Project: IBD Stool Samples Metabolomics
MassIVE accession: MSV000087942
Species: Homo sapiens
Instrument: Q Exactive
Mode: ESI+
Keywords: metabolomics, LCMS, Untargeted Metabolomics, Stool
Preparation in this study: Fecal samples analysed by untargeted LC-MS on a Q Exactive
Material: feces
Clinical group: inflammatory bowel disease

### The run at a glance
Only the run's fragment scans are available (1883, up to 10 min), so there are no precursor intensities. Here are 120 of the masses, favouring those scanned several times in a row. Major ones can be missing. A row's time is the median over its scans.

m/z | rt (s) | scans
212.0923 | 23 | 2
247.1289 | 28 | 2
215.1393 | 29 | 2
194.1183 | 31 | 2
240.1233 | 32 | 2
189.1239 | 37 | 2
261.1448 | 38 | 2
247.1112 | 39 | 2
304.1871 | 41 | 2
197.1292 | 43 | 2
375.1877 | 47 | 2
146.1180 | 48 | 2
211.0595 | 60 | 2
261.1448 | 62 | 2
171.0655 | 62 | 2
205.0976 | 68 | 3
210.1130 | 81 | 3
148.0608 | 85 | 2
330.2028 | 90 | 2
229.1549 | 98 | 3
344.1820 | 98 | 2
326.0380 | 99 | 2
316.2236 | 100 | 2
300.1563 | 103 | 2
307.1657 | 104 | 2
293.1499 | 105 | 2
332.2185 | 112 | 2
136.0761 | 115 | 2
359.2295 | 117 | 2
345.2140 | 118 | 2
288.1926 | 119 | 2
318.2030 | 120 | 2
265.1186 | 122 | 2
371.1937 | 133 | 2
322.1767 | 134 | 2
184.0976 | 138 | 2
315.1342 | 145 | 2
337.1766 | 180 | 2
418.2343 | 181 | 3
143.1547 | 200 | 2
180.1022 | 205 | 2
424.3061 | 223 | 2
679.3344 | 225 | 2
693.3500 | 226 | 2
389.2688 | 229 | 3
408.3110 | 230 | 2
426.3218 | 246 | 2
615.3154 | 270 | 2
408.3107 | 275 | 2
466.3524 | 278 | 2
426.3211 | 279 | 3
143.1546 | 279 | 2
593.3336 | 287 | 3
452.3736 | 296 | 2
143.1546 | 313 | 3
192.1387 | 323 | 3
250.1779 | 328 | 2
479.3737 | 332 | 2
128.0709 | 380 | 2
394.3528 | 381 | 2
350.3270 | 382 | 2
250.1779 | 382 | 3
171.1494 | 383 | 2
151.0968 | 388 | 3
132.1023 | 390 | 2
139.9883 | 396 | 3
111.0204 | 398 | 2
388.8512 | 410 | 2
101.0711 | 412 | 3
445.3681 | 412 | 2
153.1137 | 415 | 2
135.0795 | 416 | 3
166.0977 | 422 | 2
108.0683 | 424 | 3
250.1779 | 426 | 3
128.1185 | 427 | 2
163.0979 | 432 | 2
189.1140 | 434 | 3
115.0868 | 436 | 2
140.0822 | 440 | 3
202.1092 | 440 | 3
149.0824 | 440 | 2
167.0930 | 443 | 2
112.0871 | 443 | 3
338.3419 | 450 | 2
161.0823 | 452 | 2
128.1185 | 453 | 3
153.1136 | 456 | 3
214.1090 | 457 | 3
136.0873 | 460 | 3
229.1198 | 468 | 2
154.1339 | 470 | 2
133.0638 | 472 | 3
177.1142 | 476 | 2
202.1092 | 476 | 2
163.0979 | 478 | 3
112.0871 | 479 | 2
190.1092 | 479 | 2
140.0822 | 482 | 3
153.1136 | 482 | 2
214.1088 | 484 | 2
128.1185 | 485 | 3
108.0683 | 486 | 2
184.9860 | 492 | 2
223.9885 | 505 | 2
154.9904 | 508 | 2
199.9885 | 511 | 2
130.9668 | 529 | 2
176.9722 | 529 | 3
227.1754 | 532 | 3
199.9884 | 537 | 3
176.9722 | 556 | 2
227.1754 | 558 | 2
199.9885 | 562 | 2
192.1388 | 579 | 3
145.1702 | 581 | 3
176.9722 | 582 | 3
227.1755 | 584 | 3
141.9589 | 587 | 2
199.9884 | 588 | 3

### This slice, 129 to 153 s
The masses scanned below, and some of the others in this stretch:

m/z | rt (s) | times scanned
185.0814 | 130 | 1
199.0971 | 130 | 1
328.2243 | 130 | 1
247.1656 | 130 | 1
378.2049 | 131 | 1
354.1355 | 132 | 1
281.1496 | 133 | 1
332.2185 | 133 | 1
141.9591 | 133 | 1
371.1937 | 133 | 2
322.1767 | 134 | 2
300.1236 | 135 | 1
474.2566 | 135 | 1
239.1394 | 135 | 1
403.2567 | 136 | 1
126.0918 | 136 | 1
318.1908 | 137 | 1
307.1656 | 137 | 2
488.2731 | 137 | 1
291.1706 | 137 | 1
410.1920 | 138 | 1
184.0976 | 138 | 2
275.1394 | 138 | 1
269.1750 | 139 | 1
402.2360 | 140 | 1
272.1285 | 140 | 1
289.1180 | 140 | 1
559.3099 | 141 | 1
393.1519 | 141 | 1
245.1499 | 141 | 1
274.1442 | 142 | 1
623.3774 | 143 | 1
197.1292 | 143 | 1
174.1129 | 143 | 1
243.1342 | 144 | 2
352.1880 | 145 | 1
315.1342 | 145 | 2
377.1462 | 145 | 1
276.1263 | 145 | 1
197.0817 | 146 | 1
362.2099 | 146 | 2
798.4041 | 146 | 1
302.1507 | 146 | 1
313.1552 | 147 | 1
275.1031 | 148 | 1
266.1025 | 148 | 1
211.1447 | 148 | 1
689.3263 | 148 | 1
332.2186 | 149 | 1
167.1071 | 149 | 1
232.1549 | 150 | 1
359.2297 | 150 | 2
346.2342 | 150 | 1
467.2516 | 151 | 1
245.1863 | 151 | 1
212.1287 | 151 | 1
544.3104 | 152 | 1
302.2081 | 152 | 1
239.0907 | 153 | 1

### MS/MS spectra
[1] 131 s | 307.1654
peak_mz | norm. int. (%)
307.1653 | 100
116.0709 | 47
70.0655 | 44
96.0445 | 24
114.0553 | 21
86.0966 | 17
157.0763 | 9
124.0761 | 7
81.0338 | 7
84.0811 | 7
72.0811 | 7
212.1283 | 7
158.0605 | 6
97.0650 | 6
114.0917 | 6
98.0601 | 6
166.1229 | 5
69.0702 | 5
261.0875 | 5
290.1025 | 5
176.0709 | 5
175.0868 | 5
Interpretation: The ion is C16H23N2O4+. (p = 0.94). Likely class: Carboxylic acids and derivatives.
Peak formulas, by exact mass:
m/z 307.1653 C16H23N2O4+ precursor
m/z 212.1283 C11H18NO3+ (loss of C5H5NO)
m/z 176.0709 C10H10NO2+
m/z 175.0868 C10H11N2O+
m/z 166.1229 C10H16NO+
m/z 158.0605 C10H8NO+
m/z 157.0763 C10H9N2+
m/z 124.0761 C7H10NO+
m/z 116.0709 C5H10NO2+
m/z 114.0917 C6H12NO+
m/z 114.0553 C5H8NO2+
m/z 98.0601 C5H8NO+
m/z 97.0650 C6H9O+
m/z 96.0445 C5H6NO+
m/z 86.0966 C5H12N+
m/z 84.0811 C5H10N+
m/z 81.0338 C5H5O+
m/z 72.0811 C4H10N+
m/z 70.0655 C4H8N+
m/z 69.0702 C5H9+

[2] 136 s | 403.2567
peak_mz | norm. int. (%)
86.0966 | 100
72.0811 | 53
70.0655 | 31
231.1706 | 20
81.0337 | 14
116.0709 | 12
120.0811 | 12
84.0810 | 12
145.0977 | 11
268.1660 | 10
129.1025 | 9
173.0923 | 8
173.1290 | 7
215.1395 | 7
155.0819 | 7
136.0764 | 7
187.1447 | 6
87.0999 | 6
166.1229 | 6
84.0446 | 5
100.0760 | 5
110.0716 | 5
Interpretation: Ion C18H35N4O6+, likely [M+H]+ of C18H34N4O6; structure open. (p = 0.95).
Peak formulas, by exact mass:
m/z 268.1660 C13H22N3O3+
m/z 231.1706 C11H23N2O3+
m/z 215.1395 C10H19N2O3+
m/z 187.1447 C9H19N2O2+
m/z 173.1290 C8H17N2O2+
m/z 173.0923 C7H13N2O3+
m/z 166.1229 C10H16NO+
m/z 155.0819 C7H11N2O2+
m/z 145.0977 C6H13N2O2+
m/z 136.0764 C8H10NO+
m/z 129.1025 C6H13N2O+
m/z 120.0811 C8H10N+
m/z 116.0709 C5H10NO2+
m/z 110.0716 C5H8N3+
m/z 100.0760 C5H10NO+
m/z 86.0966 C5H12N+
m/z 84.0810 C5H10N+
m/z 84.0446 C4H6NO+
m/z 81.0337 C5H5O+
m/z 72.0811 C4H10N+
m/z 70.0655 C4H8N+

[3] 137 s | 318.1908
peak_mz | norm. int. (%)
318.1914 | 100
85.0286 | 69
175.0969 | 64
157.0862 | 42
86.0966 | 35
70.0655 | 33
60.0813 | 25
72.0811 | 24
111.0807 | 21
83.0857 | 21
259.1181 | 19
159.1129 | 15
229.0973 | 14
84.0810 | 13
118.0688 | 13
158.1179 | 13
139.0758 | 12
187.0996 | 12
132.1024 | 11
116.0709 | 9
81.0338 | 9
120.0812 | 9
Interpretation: CAR 8:1;O2, C15H27NO6, [M+H]+; acylcarnitine by its class-specific fragments.
Peak formulas, by exact mass:
m/z 318.1914 C15H28NO6+ precursor
m/z 259.1181 C12H19O6+ (loss of C3H9N)
m/z 187.0996 C12H13NO+•
m/z 175.0969 C8H15O4+
m/z 158.1179 C8H16NO2+
m/z 157.0862 C8H13O3+
m/z 139.0758 C8H11O2+
m/z 132.1024 C6H14NO2+
m/z 120.0812 C8H10N+
m/z 116.0709 C5H10NO2+
m/z 111.0807 C7H11O+
m/z 86.0966 C5H12N+
m/z 85.0286 C4H5O2+
m/z 84.0810 C5H10N+
m/z 83.0857 C6H11+
m/z 81.0338 C5H5O+
m/z 72.0811 C4H10N+
m/z 70.0655 C4H8N+
m/z 60.0813 C3H10N+

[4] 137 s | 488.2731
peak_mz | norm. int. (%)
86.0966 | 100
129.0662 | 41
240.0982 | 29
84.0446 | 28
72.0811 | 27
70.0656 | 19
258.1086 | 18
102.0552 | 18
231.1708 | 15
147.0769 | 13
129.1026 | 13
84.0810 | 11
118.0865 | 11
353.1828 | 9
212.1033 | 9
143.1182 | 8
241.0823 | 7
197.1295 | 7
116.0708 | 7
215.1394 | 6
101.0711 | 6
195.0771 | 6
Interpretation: Ion C21H38N5O8+, likely [M+H]+ of C21H37N5O8; structure open. (p = 0.95).
Peak formulas, by exact mass:
m/z 353.1828 C16H25N4O5+
m/z 258.1086 C10H16N3O5+
m/z 241.0823 C10H13N2O5+
m/z 240.0982 C10H14N3O4+
m/z 231.1708 C11H23N2O3+
m/z 215.1394 C10H19N2O3+
m/z 212.1033 C9H14N3O3+
m/z 197.1295 C10H17N2O2+
m/z 195.0771 C9H11N2O3+
m/z 147.0769 C5H11N2O3+
m/z 143.1182 C7H15N2O+
m/z 129.1026 C6H13N2O+
m/z 129.0662 C5H9N2O2+
m/z 118.0865 C5H12NO2+
m/z 116.0708 C5H10NO2+
m/z 102.0552 C4H8NO2+
m/z 101.0711 C4H9N2O+
m/z 86.0966 C5H12N+
m/z 84.0810 C5H10N+
m/z 84.0446 C4H6NO+
m/z 72.0811 C4H10N+
m/z 70.0656 C4H8N+

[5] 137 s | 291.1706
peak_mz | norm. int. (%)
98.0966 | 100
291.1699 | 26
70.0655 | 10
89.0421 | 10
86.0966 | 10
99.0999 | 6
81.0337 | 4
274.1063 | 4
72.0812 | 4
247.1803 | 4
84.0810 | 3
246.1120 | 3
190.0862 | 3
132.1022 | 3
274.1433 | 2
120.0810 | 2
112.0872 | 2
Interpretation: Ion C16H23N2O3+, likely [M+H]+ of C16H22N2O3; structure open. (p = 0.92). Likely class: Carboxylic acids and derivatives.
Possible structures for C16H22N2O3 [M+H]+ (probability):
CN1CCCCC1C(=O)NC(Cc1ccccc1)C(=O)O 0.05
2-(azepane-2-carbonylamino)-3-phenylpropanoic acid, O=C(O)C(Cc1ccccc1)NC(=O)C1CCCCCN1 0.05
none of these 0.90
Peak formulas, by exact mass:
m/z 291.1699 C16H23N2O3+ precursor
m/z 98.0966 C6H12N+
m/z 86.0966 C5H12N+
m/z 81.0337 C5H5O+
m/z 70.0655 C4H8N+

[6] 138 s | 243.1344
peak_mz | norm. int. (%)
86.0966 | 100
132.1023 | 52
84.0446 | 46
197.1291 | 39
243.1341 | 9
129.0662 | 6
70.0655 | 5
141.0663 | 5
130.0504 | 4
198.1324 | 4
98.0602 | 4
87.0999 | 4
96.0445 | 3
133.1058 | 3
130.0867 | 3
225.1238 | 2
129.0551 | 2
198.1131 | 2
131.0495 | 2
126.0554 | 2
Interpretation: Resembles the [M+H]+ spectrum of Pyroglutamylvaline (CC(C)C(NC(=O)C1CCC(=O)N1)C(=O)O, m/z 229.1183); the precursor differs by +CH2. Formula C11H18N2O4, [M+H]+. Probably one more CH2 (methylated form or homolog); the site is not known. The scaffold is a hypothesis.
Peak formulas, by exact mass:
m/z 243.1341 C11H19N2O4+ precursor
m/z 225.1238 C11H17N2O3+ (loss of H2O)
m/z 197.1291 C10H17N2O2+ (loss of CH2O2)
m/z 132.1023 C6H14NO2+
m/z 130.0867 C6H12NO2+
m/z 129.0662 C5H9N2O2+
m/z 98.0602 C5H8NO+
m/z 86.0966 C5H12N+
m/z 84.0446 C4H6NO+
m/z 70.0655 C4H8N+

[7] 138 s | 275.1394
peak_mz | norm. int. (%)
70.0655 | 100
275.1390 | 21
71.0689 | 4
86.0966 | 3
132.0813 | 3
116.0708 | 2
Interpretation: Ion C15H19N2O3+, likely [M+H]+ of C15H18N2O3; structure open. (p = 0.96). Likely class: Carboxylic acids and derivatives.
Possible structures for C15H18N2O3 [M+H]+ (probability):
O=C(O)C1Cc2ccccc2CN1C(=O)C1CCCN1 0.32
O=C(NC1(C(=O)O)Cc2ccccc2C1)C1CCCN1 (in silico) 0.05
O=C(O)C1c2ccccc2CCN1C(=O)C1CCCN1 0.04
none of these 0.59
Peak formulas, by exact mass:
m/z 275.1390 C15H19N2O3+ precursor
m/z 70.0655 C4H8N+

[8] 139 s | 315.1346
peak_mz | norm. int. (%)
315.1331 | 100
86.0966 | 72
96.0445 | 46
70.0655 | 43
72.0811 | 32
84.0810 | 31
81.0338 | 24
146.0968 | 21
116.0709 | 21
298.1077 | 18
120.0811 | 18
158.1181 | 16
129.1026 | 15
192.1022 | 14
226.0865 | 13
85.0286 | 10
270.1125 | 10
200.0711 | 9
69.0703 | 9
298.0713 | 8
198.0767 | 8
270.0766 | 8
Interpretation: Tentative composition C17H19N2O4+. (p = 0.55).
Peak formulas, by exact mass:
m/z 315.1331 C17H19N2O4+ precursor
m/z 298.1077 C17H16NO4+ (loss of NH3)
m/z 270.1125 C16H16NO3+ (loss of CH3NO)
m/z 270.0766 C15H12NO4+ (loss of C2H7N)
m/z 226.0865 C14H12NO2+ (loss of C3H7NO2)
m/z 200.0711 C12H10NO2+
m/z 198.0767 C9H12NO4+
m/z 192.1022 C11H14NO2+
m/z 146.0968 C10H12N+
m/z 129.1026 C6H13N2O+
m/z 120.0811 C8H10N+
m/z 116.0709 C5H10NO2+
m/z 96.0445 C5H6NO+
m/z 86.0966 C5H12N+
m/z 85.0286 C4H5O2+
m/z 84.0810 C5H10N+
m/z 81.0338 C5H5O+
m/z 72.0811 C4H10N+
m/z 70.0655 C4H8N+
m/z 69.0703 C5H9+

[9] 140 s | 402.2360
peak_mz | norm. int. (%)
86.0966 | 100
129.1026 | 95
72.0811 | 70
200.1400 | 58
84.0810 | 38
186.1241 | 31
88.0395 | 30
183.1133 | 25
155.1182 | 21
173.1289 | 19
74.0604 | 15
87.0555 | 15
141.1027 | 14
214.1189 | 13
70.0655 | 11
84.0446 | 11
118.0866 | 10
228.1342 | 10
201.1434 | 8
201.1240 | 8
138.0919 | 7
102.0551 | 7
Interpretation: Ion C17H32N5O6+, likely [M+H]+ of C17H31N5O6; structure open. (p = 0.97). Likely class: Polypeptides.
Peak formulas, by exact mass:
m/z 228.1342 C10H18N3O3+
m/z 214.1189 C9H16N3O3+
m/z 201.1240 C9H17N2O3+
m/z 200.1400 C9H18N3O2+
m/z 186.1241 C8H16N3O2+
m/z 183.1133 C9H15N2O2+
m/z 173.1289 C8H17N2O2+
m/z 155.1182 C8H15N2O+
m/z 141.1027 C7H13N2O+
m/z 138.0919 C8H12NO+
m/z 129.1026 C6H13N2O+
m/z 118.0866 C5H12NO2+
m/z 102.0551 C4H8NO2+
m/z 88.0395 C3H6NO2+
m/z 87.0555 C3H7N2O+
m/z 86.0966 C5H12N+
m/z 84.0810 C5H10N+
m/z 84.0446 C4H6NO+
m/z 74.0604 C3H8NO+
m/z 72.0811 C4H10N+
m/z 70.0655 C4H8N+

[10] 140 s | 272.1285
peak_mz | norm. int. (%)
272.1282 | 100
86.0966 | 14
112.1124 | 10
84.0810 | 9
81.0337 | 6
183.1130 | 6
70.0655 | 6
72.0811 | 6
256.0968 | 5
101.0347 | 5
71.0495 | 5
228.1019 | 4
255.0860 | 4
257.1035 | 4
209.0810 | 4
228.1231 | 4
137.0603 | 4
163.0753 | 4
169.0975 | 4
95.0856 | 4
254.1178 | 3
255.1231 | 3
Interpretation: Tentative composition C16H18NO3+. (p = 0.87).
Peak formulas, by exact mass:
m/z 272.1282 C16H18NO3+ precursor
m/z 256.0968 C15H14NO3+ (loss of CH4)
m/z 254.1178 C16H16NO2+ (loss of H2O)
m/z 228.1019 C14H14NO2+ (loss of C2H4O)
m/z 163.0753 C10H11O2+
m/z 137.0603 C8H9O2+
m/z 95.0856 C7H11+
m/z 86.0966 C5H12N+
m/z 84.0810 C5H10N+
m/z 81.0337 C5H5O+
m/z 72.0811 C4H10N+
m/z 71.0495 C4H7O+
m/z 70.0655 C4H8N+

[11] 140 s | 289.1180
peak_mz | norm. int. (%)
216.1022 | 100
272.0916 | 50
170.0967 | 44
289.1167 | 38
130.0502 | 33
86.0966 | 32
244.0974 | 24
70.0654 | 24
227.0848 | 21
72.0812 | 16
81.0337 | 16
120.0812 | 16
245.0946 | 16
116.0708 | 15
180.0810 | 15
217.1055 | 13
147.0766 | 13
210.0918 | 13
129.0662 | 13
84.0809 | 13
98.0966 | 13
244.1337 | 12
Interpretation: Tentative composition C15H17N2O4+. (p = 0.55).
Peak formulas, by exact mass:
m/z 289.1167 C15H17N2O4+ precursor
m/z 272.0916 C15H14NO4+ (loss of NH3)
m/z 244.0974 C14H14NO3+ (loss of CH3NO)
m/z 216.1022 C13H14NO2+ (loss of C2H3NO2)
m/z 210.0918 C14H12NO+ (loss of CH5NO3)
m/z 180.0810 C13H10N+
m/z 170.0967 C12H12N+
m/z 147.0766 C5H11N2O3+
m/z 130.0502 C5H8NO3+
m/z 129.0662 C5H9N2O2+
m/z 120.0812 C8H10N+
m/z 116.0708 C5H10NO2+
m/z 98.0966 C6H12N+
m/z 86.0966 C5H12N+
m/z 84.0809 C5H10N+
m/z 81.0337 C5H5O+
m/z 72.0812 C4H10N+
m/z 70.0654 C4H8N+

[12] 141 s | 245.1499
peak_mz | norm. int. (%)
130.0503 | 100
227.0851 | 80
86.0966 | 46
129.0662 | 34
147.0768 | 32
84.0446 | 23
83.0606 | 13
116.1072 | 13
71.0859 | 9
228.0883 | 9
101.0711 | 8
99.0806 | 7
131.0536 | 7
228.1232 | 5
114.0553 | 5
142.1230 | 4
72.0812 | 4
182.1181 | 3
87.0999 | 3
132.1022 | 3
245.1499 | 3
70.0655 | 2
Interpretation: [M+H]+ of C11H20N2O4; a weak lead is hexanoylglutamine, CCCCCC(=O)NC(CCC(N)=O)C(=O)O or something close to it. (p = 0.65). Likely class: Carboxylic acids and derivatives.
Possible structures for C11H20N2O4 [M+H]+ (probability):
hexanoylglutamine, CCCCCC(=O)NC(CCC(N)=O)C(=O)O 0.33
none of these 0.67
Peak formulas, by exact mass:
m/z 245.1499 C11H21N2O4+ precursor
m/z 228.1232 C11H18NO4+ (loss of NH3)
m/z 147.0768 C5H11N2O3+ (loss of C6H10O)
m/z 130.0503 C5H8NO3+
m/z 129.0662 C5H9N2O2+
m/z 116.1072 C6H14NO+
m/z 114.0553 C5H8NO2+
m/z 101.0711 C4H9N2O+
m/z 99.0806 C6H11O+
m/z 86.0966 C5H12N+
m/z 84.0446 C4H6NO+
m/z 83.0606 C4H7N2+
m/z 71.0859 C5H11+

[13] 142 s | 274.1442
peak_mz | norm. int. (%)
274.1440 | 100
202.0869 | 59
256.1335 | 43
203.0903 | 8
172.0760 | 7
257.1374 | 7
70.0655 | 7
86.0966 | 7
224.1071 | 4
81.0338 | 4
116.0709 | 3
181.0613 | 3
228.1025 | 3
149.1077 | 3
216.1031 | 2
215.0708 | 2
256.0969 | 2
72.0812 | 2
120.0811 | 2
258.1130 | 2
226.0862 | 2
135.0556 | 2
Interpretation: Ion C16H20NO3+, likely [M+H]+ of C16H19NO3; structure open. (p = 0.80).
Possible structures (probability):
Edulinine, COc1c(CC(O)C(C)(C)O)c(=O)n(C)c2ccccc12 as [M+H-H2O]+ 0.08
Orijanone, COc1c(CC(=O)C(C)C)c(=O)n(C)c2ccccc12 as [M+H]+ 0.07
COc1c2c(nc3c(C)cccc13)OC(C(C)(C)O)C2 as [M+H]+ (in silico) 0.04
COc1c(CC2OC2(C)C)c(=O)n(C)c2ccccc12 as [M+H]+ 0.04
none of these 0.77
Peak formulas, by exact mass:
m/z 274.1440 C16H20NO3+ precursor
m/z 256.1335 C16H18NO2+ (loss of H2O)
m/z 228.1025 C14H14NO2+ (loss of C2H6O)
m/z 224.1071 C15H14NO+
m/z 202.0869 C12H12NO2+ (loss of C4H8O)
m/z 172.0760 C11H10NO+
m/z 116.0709 C5H10NO2+
m/z 86.0966 C5H12N+
m/z 81.0338 C5H5O+
m/z 70.0655 C4H8N+

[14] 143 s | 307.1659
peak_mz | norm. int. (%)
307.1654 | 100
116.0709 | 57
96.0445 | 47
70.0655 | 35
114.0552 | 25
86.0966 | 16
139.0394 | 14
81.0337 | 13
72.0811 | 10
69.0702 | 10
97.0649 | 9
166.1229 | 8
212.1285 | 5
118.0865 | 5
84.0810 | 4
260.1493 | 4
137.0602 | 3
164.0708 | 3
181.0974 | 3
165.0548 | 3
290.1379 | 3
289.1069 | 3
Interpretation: The ion is C16H23N2O4+. (p = 0.94). Likely class: Carboxylic acids and derivatives.
Peak formulas, by exact mass:
m/z 307.1654 C16H23N2O4+ precursor
m/z 212.1285 C11H18NO3+ (loss of C5H5NO)
m/z 181.0974 C9H13N2O2+
m/z 166.1229 C10H16NO+
m/z 165.0548 C9H9O3+
m/z 164.0708 C9H10NO2+
m/z 139.0394 C7H7O3+
m/z 137.0602 C8H9O2+
m/z 118.0865 C5H12NO2+
m/z 116.0709 C5H10NO2+
m/z 114.0552 C5H8NO2+
m/z 97.0649 C6H9O+
m/z 96.0445 C5H6NO+
m/z 86.0966 C5H12N+
m/z 84.0810 C5H10N+
m/z 81.0337 C5H5O+
m/z 72.0811 C4H10N+
m/z 70.0655 C4H8N+
m/z 69.0702 C5H9+

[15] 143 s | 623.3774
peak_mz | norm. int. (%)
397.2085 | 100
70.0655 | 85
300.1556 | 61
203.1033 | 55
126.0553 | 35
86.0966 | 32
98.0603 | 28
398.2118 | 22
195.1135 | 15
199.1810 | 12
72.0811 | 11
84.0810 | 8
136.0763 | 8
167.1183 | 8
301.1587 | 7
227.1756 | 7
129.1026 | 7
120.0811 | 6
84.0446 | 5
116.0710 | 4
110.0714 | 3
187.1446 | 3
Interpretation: Ion C30H51N6O8+, likely [M+H]+ of C30H50N6O8; structure open. (p = 0.95). Likely class: Polypeptides.
Peak formulas, by exact mass:
m/z 397.2085 C18H29N4O6+
m/z 300.1556 C13H22N3O5+
m/z 227.1756 C12H23N2O2+
m/z 203.1033 C8H15N2O4+
m/z 199.1810 C11H23N2O+
m/z 195.1135 C10H15N2O2+
m/z 167.1183 C9H15N2O+
m/z 136.0763 C8H10NO+
m/z 129.1026 C6H13N2O+
m/z 126.0553 C6H8NO2+
m/z 120.0811 C8H10N+
m/z 116.0710 C5H10NO2+
m/z 98.0603 C5H8NO+
m/z 86.0966 C5H12N+
m/z 84.0810 C5H10N+
m/z 84.0446 C4H6NO+
m/z 72.0811 C4H10N+
m/z 70.0655 C4H8N+

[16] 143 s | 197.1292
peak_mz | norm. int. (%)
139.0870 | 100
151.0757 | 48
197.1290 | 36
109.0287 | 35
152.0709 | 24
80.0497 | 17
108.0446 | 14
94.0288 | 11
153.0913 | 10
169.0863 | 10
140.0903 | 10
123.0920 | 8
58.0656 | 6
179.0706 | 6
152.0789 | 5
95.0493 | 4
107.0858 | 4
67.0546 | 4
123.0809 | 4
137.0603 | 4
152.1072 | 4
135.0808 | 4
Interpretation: Tentative composition C10H17N2O2+. (p = 0.57).
Peak formulas, by exact mass:
m/z 197.1290 C10H17N2O2+ precursor
m/z 153.0913 C9H13O2+ (loss of CH4N2)
m/z 152.0709 C8H10NO2+ (loss of C2H7N)
m/z 151.0757 C9H11O2+ (loss of CH6N2)
m/z 139.0870 C7H11N2O+ (loss of C3H6O)
m/z 123.0920 C7H11N2+ (loss of C3H6O2)
m/z 109.0287 C6H5O2+ (loss of C4H12N2)
m/z 108.0446 C6H6NO+ (loss of C4H11NO)
m/z 95.0493 C6H7O+
m/z 94.0288 C5H4NO+
m/z 80.0497 C5H6N+
m/z 58.0656 C3H8N+

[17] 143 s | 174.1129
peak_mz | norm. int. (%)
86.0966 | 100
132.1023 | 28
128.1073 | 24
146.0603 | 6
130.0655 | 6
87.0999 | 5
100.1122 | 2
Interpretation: N-acetyl-l-leucine, C8H15NO3, [M+H]+, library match (level 2). SMILES CC(=O)NC(CC(C)C)C(=O)O Stereochemistry is not determined.
Peak formulas, by exact mass:
m/z 132.1023 C6H14NO2+ (loss of C2H2O)
m/z 128.1073 C7H14NO+ (loss of CH2O2)
m/z 86.0966 C5H12N+ (loss of C3H4O3)

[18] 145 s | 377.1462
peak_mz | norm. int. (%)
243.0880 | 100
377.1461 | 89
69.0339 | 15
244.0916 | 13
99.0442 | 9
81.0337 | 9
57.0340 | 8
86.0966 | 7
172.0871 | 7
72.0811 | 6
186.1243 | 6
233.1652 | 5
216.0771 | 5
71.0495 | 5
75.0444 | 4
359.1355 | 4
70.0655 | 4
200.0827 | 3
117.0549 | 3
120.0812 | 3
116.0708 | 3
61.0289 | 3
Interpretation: C17H20N4O6, [M+H]+: Riboflavin or an isomer (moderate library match). Cc1cc2nc3c(=O)[nH]c(=O)nc-3n(CC(O)C(O)C(O)CO)c2cc1C. Compound class: Organoheterocyclic compounds / Pteridines and derivatives.
Peak formulas, by exact mass:
m/z 377.1461 C17H21N4O6+ precursor
m/z 359.1355 C17H19N4O5+ (loss of H2O)
m/z 243.0880 C12H11N4O2+
m/z 216.0771 C11H10N3O2+
m/z 200.0827 C11H10N3O+
m/z 172.0871 C10H10N3+
m/z 117.0549 C5H9O3+
m/z 99.0442 C5H7O2+
m/z 81.0337 C5H5O+
m/z 75.0444 C3H7O2+
m/z 71.0495 C4H7O+
m/z 69.0339 C4H5O+
m/z 61.0289 C2H5O2+
m/z 57.0340 C3H5O+

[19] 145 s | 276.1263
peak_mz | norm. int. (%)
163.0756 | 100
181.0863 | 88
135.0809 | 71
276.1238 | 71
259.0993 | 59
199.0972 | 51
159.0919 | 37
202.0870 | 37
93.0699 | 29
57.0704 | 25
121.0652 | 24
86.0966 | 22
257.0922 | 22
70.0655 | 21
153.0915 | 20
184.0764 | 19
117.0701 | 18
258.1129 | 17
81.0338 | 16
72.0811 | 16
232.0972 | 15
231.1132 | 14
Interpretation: Precursor loses NH3 to 259.0993. Candidate ion formulas, none certain: C12H22NO4S+, score 0.74. Assuming C12H22NO4S+: fragment formulas: 199.0972 C10H15O4+, 181.0863 C10H13O3+, 163.0756 C10H11O2+, 153.0915 C9H13O2+, 135.0809 C9H11O+, 121.0652 C8H9O+, 117.0701 C9H9+, 93.0699 C7H9+, 86.0966 C5H12N+, 81.0338 C5H5O+, 72.0811 C4H10N+, 70.0655 C4H8N+, 57.0704 C4H9+. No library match.

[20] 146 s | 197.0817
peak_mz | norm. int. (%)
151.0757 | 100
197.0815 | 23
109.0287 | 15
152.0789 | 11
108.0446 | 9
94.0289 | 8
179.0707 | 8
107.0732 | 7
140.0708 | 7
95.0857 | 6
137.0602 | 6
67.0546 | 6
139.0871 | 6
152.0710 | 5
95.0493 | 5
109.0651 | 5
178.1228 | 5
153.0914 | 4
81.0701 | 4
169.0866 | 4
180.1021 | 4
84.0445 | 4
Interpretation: The ion is C10H13O4+. (p = 0.92).
Peak formulas, by exact mass:
m/z 197.0815 C10H13O4+ precursor
m/z 179.0707 C10H11O3+ (loss of H2O)
m/z 153.0914 C9H13O2+ (loss of CO2)
m/z 151.0757 C9H11O2+ (loss of CH2O2)
m/z 137.0602 C8H9O2+ (loss of C2H4O2)
m/z 109.0651 C7H9O+ (loss of C3H4O3)
m/z 109.0287 C6H5O2+ (loss of C4H8O2)
m/z 95.0857 C7H11+
m/z 95.0493 C6H7O+
m/z 81.0701 C6H9+
m/z 67.0546 C5H7+

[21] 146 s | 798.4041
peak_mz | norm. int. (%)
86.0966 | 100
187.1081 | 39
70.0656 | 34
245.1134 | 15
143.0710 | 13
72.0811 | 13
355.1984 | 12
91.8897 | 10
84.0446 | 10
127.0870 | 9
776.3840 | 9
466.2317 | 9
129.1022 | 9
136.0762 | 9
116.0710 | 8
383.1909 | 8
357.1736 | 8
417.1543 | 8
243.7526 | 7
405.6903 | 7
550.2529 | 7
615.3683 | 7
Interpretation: Low-mass fragments fit 143.0710 C7H11O3+, 136.0762 C8H10NO+, 129.1022 C6H13N2O+, 127.0870 C6H11N2O+, 116.0710 C5H10NO2+, 86.0966 C5H12N+, 84.0446 C4H6NO+, 72.0811 C4H10N+, 70.0656 C4H8N+. Commonly read as 86.0966 (leucine or isoleucine immonium), 70.0656 (proline immonium), though other structures fit. Formula: undetermined. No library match.

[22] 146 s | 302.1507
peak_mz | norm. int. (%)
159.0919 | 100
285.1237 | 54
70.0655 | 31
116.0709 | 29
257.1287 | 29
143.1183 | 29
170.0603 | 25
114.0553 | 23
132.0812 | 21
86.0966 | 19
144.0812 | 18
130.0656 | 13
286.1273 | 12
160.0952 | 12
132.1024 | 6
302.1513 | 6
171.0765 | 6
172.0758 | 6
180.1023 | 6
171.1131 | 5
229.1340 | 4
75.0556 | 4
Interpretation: [M+H]+ of C16H19N3O3: trp-pro, NC(Cc1c[nH]c2ccccc12)C(=O)N1CCCC1C(=O)O, or an isomer much like it. (p = 0.90).
Peak formulas, by exact mass:
m/z 302.1513 C16H20N3O3+ precursor
m/z 285.1237 C16H17N2O3+ (loss of NH3)
m/z 257.1287 C15H17N2O2+ (loss of CH3NO)
m/z 229.1340 C14H17N2O+ (loss of C2H3NO2)
m/z 180.1023 C10H14NO2+
m/z 172.0758 C11H10NO+
m/z 171.1131 C8H15N2O2+
m/z 171.0765 C7H11N2O3+
m/z 170.0603 C11H8NO+
m/z 159.0919 C10H11N2+
m/z 144.0812 C10H10N+
m/z 143.1183 C7H15N2O+
m/z 132.1024 C6H14NO2+
m/z 132.0812 C9H10N+
m/z 130.0656 C9H8N+
m/z 116.0709 C5H10NO2+
m/z 114.0553 C5H8NO2+
m/z 86.0966 C5H12N+
m/z 70.0655 C4H8N+

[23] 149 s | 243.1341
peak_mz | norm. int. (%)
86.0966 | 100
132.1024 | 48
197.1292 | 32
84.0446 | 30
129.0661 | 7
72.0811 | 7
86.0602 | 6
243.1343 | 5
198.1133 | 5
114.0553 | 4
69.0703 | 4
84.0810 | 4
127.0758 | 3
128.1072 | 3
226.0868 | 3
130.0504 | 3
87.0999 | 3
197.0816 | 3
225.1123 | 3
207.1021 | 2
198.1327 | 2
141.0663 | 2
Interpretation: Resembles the [M+H]+ spectrum of Pyroglutamylvaline (CC(C)C(NC(=O)C1CCC(=O)N1)C(=O)O, m/z 229.1183); the precursor differs by +CH2. Formula C11H18N2O4, [M+H]+. Treat the relationship as a lead only.
Peak formulas, by exact mass:
m/z 243.1343 C11H19N2O4+ precursor
m/z 197.1292 C10H17N2O2+ (loss of CH2O2)
m/z 132.1024 C6H14NO2+
m/z 129.0661 C5H9N2O2+
m/z 86.0966 C5H12N+
m/z 84.0810 C5H10N+
m/z 84.0446 C4H6NO+
m/z 72.0811 C4H10N+
m/z 69.0703 C5H9+

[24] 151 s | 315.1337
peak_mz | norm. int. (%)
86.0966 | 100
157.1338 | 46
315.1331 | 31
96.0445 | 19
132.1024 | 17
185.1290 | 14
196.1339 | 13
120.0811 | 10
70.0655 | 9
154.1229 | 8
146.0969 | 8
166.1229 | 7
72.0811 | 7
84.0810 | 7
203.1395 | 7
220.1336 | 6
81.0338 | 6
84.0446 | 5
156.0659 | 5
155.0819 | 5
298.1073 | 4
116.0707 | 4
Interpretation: The ion is C17H19N2O4+. (p = 0.94). Likely class: Carboxylic acids and derivatives.
Peak formulas, by exact mass:
m/z 315.1331 C17H19N2O4+ precursor
m/z 298.1073 C17H16NO4+ (loss of NH3)
m/z 156.0659 C7H10NO3+
m/z 155.0819 C7H11N2O2+
m/z 146.0969 C10H12N+
m/z 120.0811 C8H10N+
m/z 96.0445 C5H6NO+
m/z 86.0966 C5H12N+
m/z 84.0810 C5H10N+
m/z 84.0446 C4H6NO+
m/z 81.0338 C5H5O+
m/z 72.0811 C4H10N+
m/z 70.0655 C4H8N+

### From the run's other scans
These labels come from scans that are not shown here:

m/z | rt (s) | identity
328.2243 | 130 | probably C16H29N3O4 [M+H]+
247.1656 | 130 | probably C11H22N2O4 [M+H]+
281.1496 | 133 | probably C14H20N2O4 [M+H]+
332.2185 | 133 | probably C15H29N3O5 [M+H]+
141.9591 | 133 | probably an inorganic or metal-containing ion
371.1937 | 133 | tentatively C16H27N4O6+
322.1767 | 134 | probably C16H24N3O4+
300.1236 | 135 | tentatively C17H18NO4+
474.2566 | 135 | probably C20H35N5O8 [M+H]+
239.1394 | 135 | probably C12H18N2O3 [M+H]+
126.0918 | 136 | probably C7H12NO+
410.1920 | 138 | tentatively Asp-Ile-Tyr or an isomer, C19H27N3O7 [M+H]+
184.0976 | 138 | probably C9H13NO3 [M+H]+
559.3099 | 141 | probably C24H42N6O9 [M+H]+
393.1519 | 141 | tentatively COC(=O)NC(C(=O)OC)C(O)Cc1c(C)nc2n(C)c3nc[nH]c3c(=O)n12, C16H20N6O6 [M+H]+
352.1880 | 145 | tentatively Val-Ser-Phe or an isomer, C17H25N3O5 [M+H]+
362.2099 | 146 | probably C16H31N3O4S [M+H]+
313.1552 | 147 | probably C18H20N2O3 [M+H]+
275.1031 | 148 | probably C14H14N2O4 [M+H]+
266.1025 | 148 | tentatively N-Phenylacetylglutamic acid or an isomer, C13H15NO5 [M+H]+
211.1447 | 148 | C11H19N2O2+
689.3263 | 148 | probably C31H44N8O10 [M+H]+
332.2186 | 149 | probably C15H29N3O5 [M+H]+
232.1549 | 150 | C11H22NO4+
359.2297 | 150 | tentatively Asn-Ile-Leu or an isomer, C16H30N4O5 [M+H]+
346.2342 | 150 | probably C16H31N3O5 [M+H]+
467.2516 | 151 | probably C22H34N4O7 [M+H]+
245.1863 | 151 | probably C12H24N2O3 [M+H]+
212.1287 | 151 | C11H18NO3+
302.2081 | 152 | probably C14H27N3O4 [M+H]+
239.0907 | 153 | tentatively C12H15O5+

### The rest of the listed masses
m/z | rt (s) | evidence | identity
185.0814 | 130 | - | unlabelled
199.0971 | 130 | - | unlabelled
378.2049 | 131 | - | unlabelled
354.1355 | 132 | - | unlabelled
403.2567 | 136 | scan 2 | probably C18H34N4O6 [M+H]+
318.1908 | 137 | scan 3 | CAR 8:1;O2, C15H27NO6 [M+H]+
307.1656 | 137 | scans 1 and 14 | C16H23N2O4+
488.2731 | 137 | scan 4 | probably C21H37N5O8 [M+H]+
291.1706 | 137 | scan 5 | probably C16H22N2O3 [M+H]+
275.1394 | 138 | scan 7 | probably C15H18N2O3 [M+H]+
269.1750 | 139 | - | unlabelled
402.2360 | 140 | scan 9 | probably C17H31N5O6 [M+H]+
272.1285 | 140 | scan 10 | tentatively C16H18NO3+
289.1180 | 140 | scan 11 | tentatively C15H17N2O4+
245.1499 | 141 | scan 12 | tentatively hexanoylglutamine or an isomer, C11H20N2O4 [M+H]+
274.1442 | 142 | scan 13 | probably C16H19NO3 [M+H]+
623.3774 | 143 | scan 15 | probably C30H50N6O8 [M+H]+
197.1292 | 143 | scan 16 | tentatively C10H17N2O2+
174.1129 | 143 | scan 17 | putatively N-acetyl-l-leucine or an isomer, C8H15NO3 [M+H]+
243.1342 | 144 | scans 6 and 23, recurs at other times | probably C11H18N2O4 [M+H]+ (perhaps background, or a peak's tail)
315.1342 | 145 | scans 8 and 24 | tentatively C17H19N2O4+
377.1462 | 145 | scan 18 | tentatively Riboflavin or an isomer, C17H20N4O6 [M+H]+
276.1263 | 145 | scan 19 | unlabelled
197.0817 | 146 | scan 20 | C10H13O4+
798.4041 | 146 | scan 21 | unlabelled
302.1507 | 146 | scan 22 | trp-pro or an isomer, C16H19N3O3 [M+H]+
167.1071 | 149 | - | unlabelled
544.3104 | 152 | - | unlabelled